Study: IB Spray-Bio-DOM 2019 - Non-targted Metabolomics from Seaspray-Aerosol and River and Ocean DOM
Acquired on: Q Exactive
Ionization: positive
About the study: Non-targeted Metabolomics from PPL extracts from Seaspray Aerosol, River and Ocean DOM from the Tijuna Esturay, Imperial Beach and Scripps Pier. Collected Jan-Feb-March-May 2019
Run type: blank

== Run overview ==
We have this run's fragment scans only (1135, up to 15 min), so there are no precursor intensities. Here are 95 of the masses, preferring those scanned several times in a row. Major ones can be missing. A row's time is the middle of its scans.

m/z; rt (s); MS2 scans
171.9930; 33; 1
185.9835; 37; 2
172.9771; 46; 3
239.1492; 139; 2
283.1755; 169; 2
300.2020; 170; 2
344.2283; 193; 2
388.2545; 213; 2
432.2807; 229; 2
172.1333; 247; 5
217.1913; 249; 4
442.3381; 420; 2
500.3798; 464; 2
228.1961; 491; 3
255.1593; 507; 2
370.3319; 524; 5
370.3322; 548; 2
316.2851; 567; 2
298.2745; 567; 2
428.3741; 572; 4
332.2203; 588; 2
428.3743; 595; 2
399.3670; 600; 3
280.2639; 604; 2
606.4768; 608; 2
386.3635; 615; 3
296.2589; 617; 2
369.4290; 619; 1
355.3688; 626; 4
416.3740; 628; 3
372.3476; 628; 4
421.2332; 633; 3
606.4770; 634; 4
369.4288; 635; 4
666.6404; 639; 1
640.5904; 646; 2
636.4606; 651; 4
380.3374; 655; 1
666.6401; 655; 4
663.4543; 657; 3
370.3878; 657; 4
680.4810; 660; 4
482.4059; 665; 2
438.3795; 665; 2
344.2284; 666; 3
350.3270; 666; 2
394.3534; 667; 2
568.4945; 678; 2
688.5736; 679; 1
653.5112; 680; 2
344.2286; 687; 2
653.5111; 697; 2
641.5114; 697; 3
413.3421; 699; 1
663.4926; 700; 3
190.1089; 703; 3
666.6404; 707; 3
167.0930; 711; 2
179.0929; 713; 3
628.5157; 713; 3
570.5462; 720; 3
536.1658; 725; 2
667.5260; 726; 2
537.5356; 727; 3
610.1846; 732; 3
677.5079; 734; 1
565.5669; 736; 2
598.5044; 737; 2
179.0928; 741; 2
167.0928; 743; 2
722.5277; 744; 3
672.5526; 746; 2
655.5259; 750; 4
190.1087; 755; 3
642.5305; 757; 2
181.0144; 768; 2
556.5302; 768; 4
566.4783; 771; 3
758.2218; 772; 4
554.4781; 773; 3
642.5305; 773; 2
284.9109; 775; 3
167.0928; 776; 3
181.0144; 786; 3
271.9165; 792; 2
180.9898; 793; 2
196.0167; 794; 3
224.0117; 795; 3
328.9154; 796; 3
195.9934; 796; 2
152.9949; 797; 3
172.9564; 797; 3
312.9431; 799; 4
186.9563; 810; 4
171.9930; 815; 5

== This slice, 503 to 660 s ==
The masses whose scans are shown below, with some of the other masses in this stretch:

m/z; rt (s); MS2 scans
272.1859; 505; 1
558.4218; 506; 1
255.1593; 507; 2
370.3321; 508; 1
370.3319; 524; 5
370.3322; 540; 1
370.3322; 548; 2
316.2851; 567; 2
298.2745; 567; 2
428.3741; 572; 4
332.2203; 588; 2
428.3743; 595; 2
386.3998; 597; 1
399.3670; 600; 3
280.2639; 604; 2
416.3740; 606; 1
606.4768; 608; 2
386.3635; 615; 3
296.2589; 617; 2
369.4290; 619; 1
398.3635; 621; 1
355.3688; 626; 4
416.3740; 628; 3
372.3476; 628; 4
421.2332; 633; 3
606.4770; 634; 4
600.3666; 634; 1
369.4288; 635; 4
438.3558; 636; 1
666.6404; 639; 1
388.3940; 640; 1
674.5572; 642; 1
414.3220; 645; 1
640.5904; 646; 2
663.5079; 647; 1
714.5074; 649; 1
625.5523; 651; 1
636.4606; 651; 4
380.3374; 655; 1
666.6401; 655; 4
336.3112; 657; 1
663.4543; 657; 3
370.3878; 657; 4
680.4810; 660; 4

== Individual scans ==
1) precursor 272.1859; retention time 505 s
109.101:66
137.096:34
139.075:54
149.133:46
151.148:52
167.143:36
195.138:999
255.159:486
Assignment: Composition C14H26NO4+; not identified further.
Peak formulas, by exact mass:
m/z 255.159 C14H23O4+
m/z 195.138 C12H19O2+
m/z 151.148 C11H19+
m/z 149.133 C11H17+
m/z 139.075 C8H11O2+
m/z 109.101 C8H13+

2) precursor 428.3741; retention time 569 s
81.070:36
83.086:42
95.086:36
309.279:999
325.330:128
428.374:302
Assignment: Composition C25H50NO4+; not identified further.
Peak formulas, by exact mass:
m/z 428.374 precursor
m/z 309.279 C20H37O2+
m/z 83.086 C6H11+

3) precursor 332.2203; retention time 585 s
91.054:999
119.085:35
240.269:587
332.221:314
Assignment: Composition C18H31NNaO3+; not identified further. This ion alone may not settle the call.
Peak formulas, by exact mass:
m/z 332.221 precursor
m/z 91.054 C7H7+

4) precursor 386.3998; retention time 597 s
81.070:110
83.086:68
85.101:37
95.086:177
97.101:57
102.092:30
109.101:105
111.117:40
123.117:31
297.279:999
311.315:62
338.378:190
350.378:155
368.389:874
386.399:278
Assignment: C24H52NO2+; most likely C24H51NO2 as [M+H]+. No structure assigned.
Peak formulas, by exact mass:
m/z 386.399 precursor
m/z 368.389 C24H50NO+
m/z 350.378 C24H48N+
m/z 338.378 C23H48N+
m/z 111.117 C8H15+
m/z 109.101 C8H13+
m/z 97.101 C7H13+
m/z 95.086 C7H11+
m/z 83.086 C6H11+
m/z 81.070 C6H9+

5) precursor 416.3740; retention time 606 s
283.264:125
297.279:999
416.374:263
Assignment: Composition C24H50NO4+; not identified further.
Peak formulas, by exact mass:
m/z 416.374 precursor
m/z 297.279 C19H37O2+
m/z 283.264 C18H35O2+

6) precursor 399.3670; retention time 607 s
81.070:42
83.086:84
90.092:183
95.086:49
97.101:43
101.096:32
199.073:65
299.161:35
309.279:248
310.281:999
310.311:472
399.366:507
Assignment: Fragments with one fitting formula: 90.092 C4H12NO+, 83.086 C6H11+.

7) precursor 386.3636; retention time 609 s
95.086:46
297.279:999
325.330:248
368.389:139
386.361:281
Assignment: Composition C23H48NO3+; not identified further.
Peak formulas, by exact mass:
m/z 386.361 precursor
m/z 297.279 C19H37O2+
m/z 95.086 C7H11+

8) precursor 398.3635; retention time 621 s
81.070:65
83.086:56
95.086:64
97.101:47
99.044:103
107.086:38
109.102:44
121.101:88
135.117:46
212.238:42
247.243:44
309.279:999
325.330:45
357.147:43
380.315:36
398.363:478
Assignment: C24H48NO3+; most likely C24H48NO3 as [M]+. No structure assigned.
Peak formulas, by exact mass:
m/z 398.363 precursor
m/z 309.279 C20H37O2+
m/z 212.238 C14H30N+
m/z 135.117 C10H15+
m/z 121.101 C9H13+
m/z 109.102 C8H13+
m/z 99.044 C5H7O2+
m/z 97.101 C7H13+
m/z 95.086 C7H11+
m/z 83.086 C6H11+
m/z 81.070 C6H9+

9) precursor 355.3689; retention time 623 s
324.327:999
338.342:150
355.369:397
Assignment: C22H47N2O+; most likely C22H46N2O as [M+H]+. No structure assigned.
Chance of each structure for C22H46N2O [M+H]+:
N-[3-(methylamino)propyl]octadecanamide, CCCCCCCCCCCCCCCCCC(=O)NCCCNC, p=0.16
something else, p=0.84
Peak formulas, by exact mass:
m/z 355.369 precursor
m/z 338.342 C22H44NO+
m/z 324.327 C21H42NO+

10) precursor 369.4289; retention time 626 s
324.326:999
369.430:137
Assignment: Ion formula probably C25H54N+. What was isolated is the M+1 isotope of that ion.

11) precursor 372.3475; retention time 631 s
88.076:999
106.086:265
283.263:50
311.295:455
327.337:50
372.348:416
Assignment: Likely N,N-bis(2-hydroxyethyl)octadecanamide, CCCCCCCCCCCCCCCCCC(=O)N(CCO)CCO or a close isomer (C22H45NO3, [M+H]+). Class: Fatty Acyls.
Peak formulas, by exact mass:
m/z 372.348 precursor
m/z 311.295 C20H39O2+
m/z 283.263 C18H35O2+
m/z 106.086 C4H12NO2+
m/z 88.076 C4H10NO+

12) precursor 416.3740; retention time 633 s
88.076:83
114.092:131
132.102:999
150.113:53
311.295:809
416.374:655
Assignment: Composition C24H50NO4+; not identified further.
Peak formulas, by exact mass:
m/z 416.374 precursor
m/z 311.295 C20H39O2+
m/z 150.113 C6H16NO3+
m/z 132.102 C6H14NO2+
m/z 114.092 C6H12NO+
m/z 88.076 C4H10NO+

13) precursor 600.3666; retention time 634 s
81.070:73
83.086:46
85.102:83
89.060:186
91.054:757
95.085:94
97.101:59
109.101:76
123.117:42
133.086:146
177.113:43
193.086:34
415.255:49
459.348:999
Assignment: [M+H]+ of PE 26:4, C31H54NO8P (rule-based lipid annotation).
Peak formulas, by exact mass:
m/z 459.348 C29H47O4+
m/z 123.117 C9H15+
m/z 109.101 C8H13+
m/z 97.101 C7H13+
m/z 95.085 C7H11+
m/z 91.054 C7H7+
m/z 85.102 C6H13+
m/z 83.086 C6H11+
m/z 81.070 C6H9+

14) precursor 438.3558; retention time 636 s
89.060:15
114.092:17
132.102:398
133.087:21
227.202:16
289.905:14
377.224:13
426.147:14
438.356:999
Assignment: C24H49NNaO4+; most likely C24H49NO4 as [M+Na]+. No structure assigned.
Chance of each structure for C24H49NO4 [M+Na]+:
CCCCCCCCCCCCCCCCCC(=O)OCCN(CCO)CCO, p=0.46
something else, p=0.54
Peak formulas, by exact mass:
m/z 438.356 precursor
m/z 132.102 C6H14NO2+
m/z 114.092 C6H12NO+

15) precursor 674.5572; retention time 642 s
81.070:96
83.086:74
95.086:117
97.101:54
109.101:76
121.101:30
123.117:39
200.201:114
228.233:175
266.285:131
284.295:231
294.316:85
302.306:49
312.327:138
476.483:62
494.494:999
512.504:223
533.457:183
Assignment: Probably HexCer 32:0;O2, C38H75NO8, as [M+H]+.
Peak formulas, by exact mass:
m/z 512.504 C32H66NO3+
m/z 494.494 C32H64NO2+
m/z 476.483 C32H62NO+
m/z 312.327 C20H42NO+
m/z 302.306 C18H40NO2+
m/z 294.316 C20H40N+
m/z 284.295 C18H38NO+
m/z 266.285 C18H36N+
m/z 228.233 C14H30NO+
m/z 200.201 C12H26NO+
m/z 109.101 C8H13+
m/z 97.101 C7H13+
m/z 95.086 C7H11+
m/z 83.086 C6H11+
m/z 81.070 C6H9+

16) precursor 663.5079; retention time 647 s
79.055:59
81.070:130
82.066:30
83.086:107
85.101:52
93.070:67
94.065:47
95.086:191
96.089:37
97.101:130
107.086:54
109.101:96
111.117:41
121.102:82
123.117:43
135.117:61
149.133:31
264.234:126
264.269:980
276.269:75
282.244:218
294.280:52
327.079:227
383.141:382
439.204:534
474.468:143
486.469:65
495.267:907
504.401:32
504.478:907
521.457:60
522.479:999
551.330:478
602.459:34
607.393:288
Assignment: Probably PE-Cer 33:1;O3, C35H71N2O7P, as [M+H]+.
Peak formulas, by exact mass:
m/z 521.457 C33H61O4+
m/z 504.478 C33H62NO2+
m/z 486.469 C33H60NO+
m/z 474.468 C32H60NO+
m/z 294.280 C19H36NO+
m/z 282.244 C17H32NO2+
m/z 276.269 C19H34N+
m/z 264.269 C18H34N+
m/z 264.234 C17H30NO+
m/z 135.117 C10H15+
m/z 123.117 C9H15+
m/z 121.102 C9H13+
m/z 111.117 C8H15+
m/z 109.101 C8H13+
m/z 107.086 C8H11+
m/z 97.101 C7H13+
m/z 95.086 C7H11+
m/z 94.065 C6H8N+
m/z 93.070 C7H9+
m/z 85.101 C6H13+
m/z 83.086 C6H11+
m/z 81.070 C6H9+
m/z 79.055 C6H7+

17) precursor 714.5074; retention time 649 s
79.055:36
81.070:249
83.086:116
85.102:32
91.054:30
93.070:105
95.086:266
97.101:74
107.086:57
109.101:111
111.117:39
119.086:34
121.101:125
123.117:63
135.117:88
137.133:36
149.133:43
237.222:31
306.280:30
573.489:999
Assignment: Lipid: PE 34:3 (C39H72NO8P, [M+H]+).
Peak formulas, by exact mass:
m/z 573.489 C37H65O4+
m/z 149.133 C11H17+
m/z 135.117 C10H15+
m/z 123.117 C9H15+
m/z 121.101 C9H13+
m/z 109.101 C8H13+
m/z 107.086 C8H11+
m/z 97.101 C7H13+
m/z 95.086 C7H11+
m/z 93.070 C7H9+
m/z 83.086 C6H11+
m/z 81.070 C6H9+

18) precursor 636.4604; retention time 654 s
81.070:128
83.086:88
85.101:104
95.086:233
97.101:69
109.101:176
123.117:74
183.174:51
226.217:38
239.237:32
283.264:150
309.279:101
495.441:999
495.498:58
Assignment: Lipid: PE 28:0 (C33H66NO8P, [M+H]+).
Peak formulas, by exact mass:
m/z 495.441 C31H59O4+
m/z 309.279 C20H37O2+
m/z 283.264 C18H35O2+
m/z 183.174 C12H23O+
m/z 123.117 C9H15+
m/z 109.101 C8H13+
m/z 97.101 C7H13+
m/z 95.086 C7H11+
m/z 85.101 C6H13+
m/z 83.086 C6H11+
m/z 81.070 C6H9+

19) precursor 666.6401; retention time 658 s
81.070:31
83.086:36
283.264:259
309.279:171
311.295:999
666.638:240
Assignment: Ion formula probably C42H84NO4+.
Peak formulas, by exact mass:
m/z 666.638 precursor
m/z 311.295 C20H39O2+
m/z 309.279 C20H37O2+
m/z 283.264 C18H35O2+

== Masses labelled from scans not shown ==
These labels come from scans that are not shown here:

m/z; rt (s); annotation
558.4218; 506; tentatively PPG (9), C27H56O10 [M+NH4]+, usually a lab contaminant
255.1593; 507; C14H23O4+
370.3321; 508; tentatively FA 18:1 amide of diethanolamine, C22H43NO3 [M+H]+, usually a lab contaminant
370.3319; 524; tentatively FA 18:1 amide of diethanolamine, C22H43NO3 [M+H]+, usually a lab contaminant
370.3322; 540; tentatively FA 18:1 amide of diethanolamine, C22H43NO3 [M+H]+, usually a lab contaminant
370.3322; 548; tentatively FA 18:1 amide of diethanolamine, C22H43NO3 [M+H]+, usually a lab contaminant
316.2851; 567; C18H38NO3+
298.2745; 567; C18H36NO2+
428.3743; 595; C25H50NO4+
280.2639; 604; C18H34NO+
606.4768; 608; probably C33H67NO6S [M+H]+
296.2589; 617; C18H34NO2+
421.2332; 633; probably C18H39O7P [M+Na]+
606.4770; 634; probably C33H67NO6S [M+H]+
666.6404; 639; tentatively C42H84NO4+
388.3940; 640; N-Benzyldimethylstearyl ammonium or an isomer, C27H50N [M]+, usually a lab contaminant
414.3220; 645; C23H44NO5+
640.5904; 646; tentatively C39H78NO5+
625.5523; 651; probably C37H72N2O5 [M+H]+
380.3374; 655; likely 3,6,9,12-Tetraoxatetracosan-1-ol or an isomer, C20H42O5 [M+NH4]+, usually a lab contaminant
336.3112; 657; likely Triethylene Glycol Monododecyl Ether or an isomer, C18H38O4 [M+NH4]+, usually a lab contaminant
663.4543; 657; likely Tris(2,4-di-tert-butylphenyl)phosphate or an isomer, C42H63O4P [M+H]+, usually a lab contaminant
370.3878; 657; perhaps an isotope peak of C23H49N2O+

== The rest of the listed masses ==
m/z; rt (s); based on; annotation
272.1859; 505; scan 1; C14H26NO4+
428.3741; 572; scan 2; C25H50NO4+
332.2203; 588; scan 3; probably C18H31NNaO3+
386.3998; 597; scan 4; probably C24H51NO2 [M+H]+
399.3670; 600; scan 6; unknown
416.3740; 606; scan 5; C24H50NO4+
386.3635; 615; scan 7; C23H48NO3+
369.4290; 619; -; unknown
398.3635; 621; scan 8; probably C24H48NO3 [M]+
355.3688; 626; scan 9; probably C22H46N2O [M+H]+
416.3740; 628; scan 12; C24H50NO4+
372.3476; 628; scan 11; likely N,N-bis(2-hydroxyethyl)octadecanamide or an isomer, C22H45NO3 [M+H]+, usually a lab contaminant
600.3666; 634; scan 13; PE 26:4, C31H54NO8P [M+H]+
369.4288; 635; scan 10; perhaps an isotope peak of C25H54N+
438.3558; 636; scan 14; probably C24H49NO4 [M+Na]+
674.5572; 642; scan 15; likely HexCer 32:0;O2, C38H75NO8 [M+H]+
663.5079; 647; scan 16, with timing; likely PE-Cer 33:1;O3, C35H71N2O7P [M+H]+, though it may just be [M+K]+ of the molecule that gives 625.5523 (C37H72N2O5)
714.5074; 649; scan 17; PE 34:3, C39H72NO8P [M+H]+
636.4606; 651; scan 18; PE 28:0, C33H66NO8P [M+H]+
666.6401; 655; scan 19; tentatively C42H84NO4+
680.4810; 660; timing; probably [M+NH4]+ of the molecule that gives 663.4543 (likely Tris(2,4-di-tert-butylphenyl)phosphate or an isomer), usually a lab contaminant

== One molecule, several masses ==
- At 657 s, 2 masses probably come from one molecule, likely Tris(2,4-di-tert-butylphenyl)phosphate or an isomer (C42H63O4P), usually a lab contaminant: 663.4543 [M+H]+ and 680.4810 [M+NH4]+.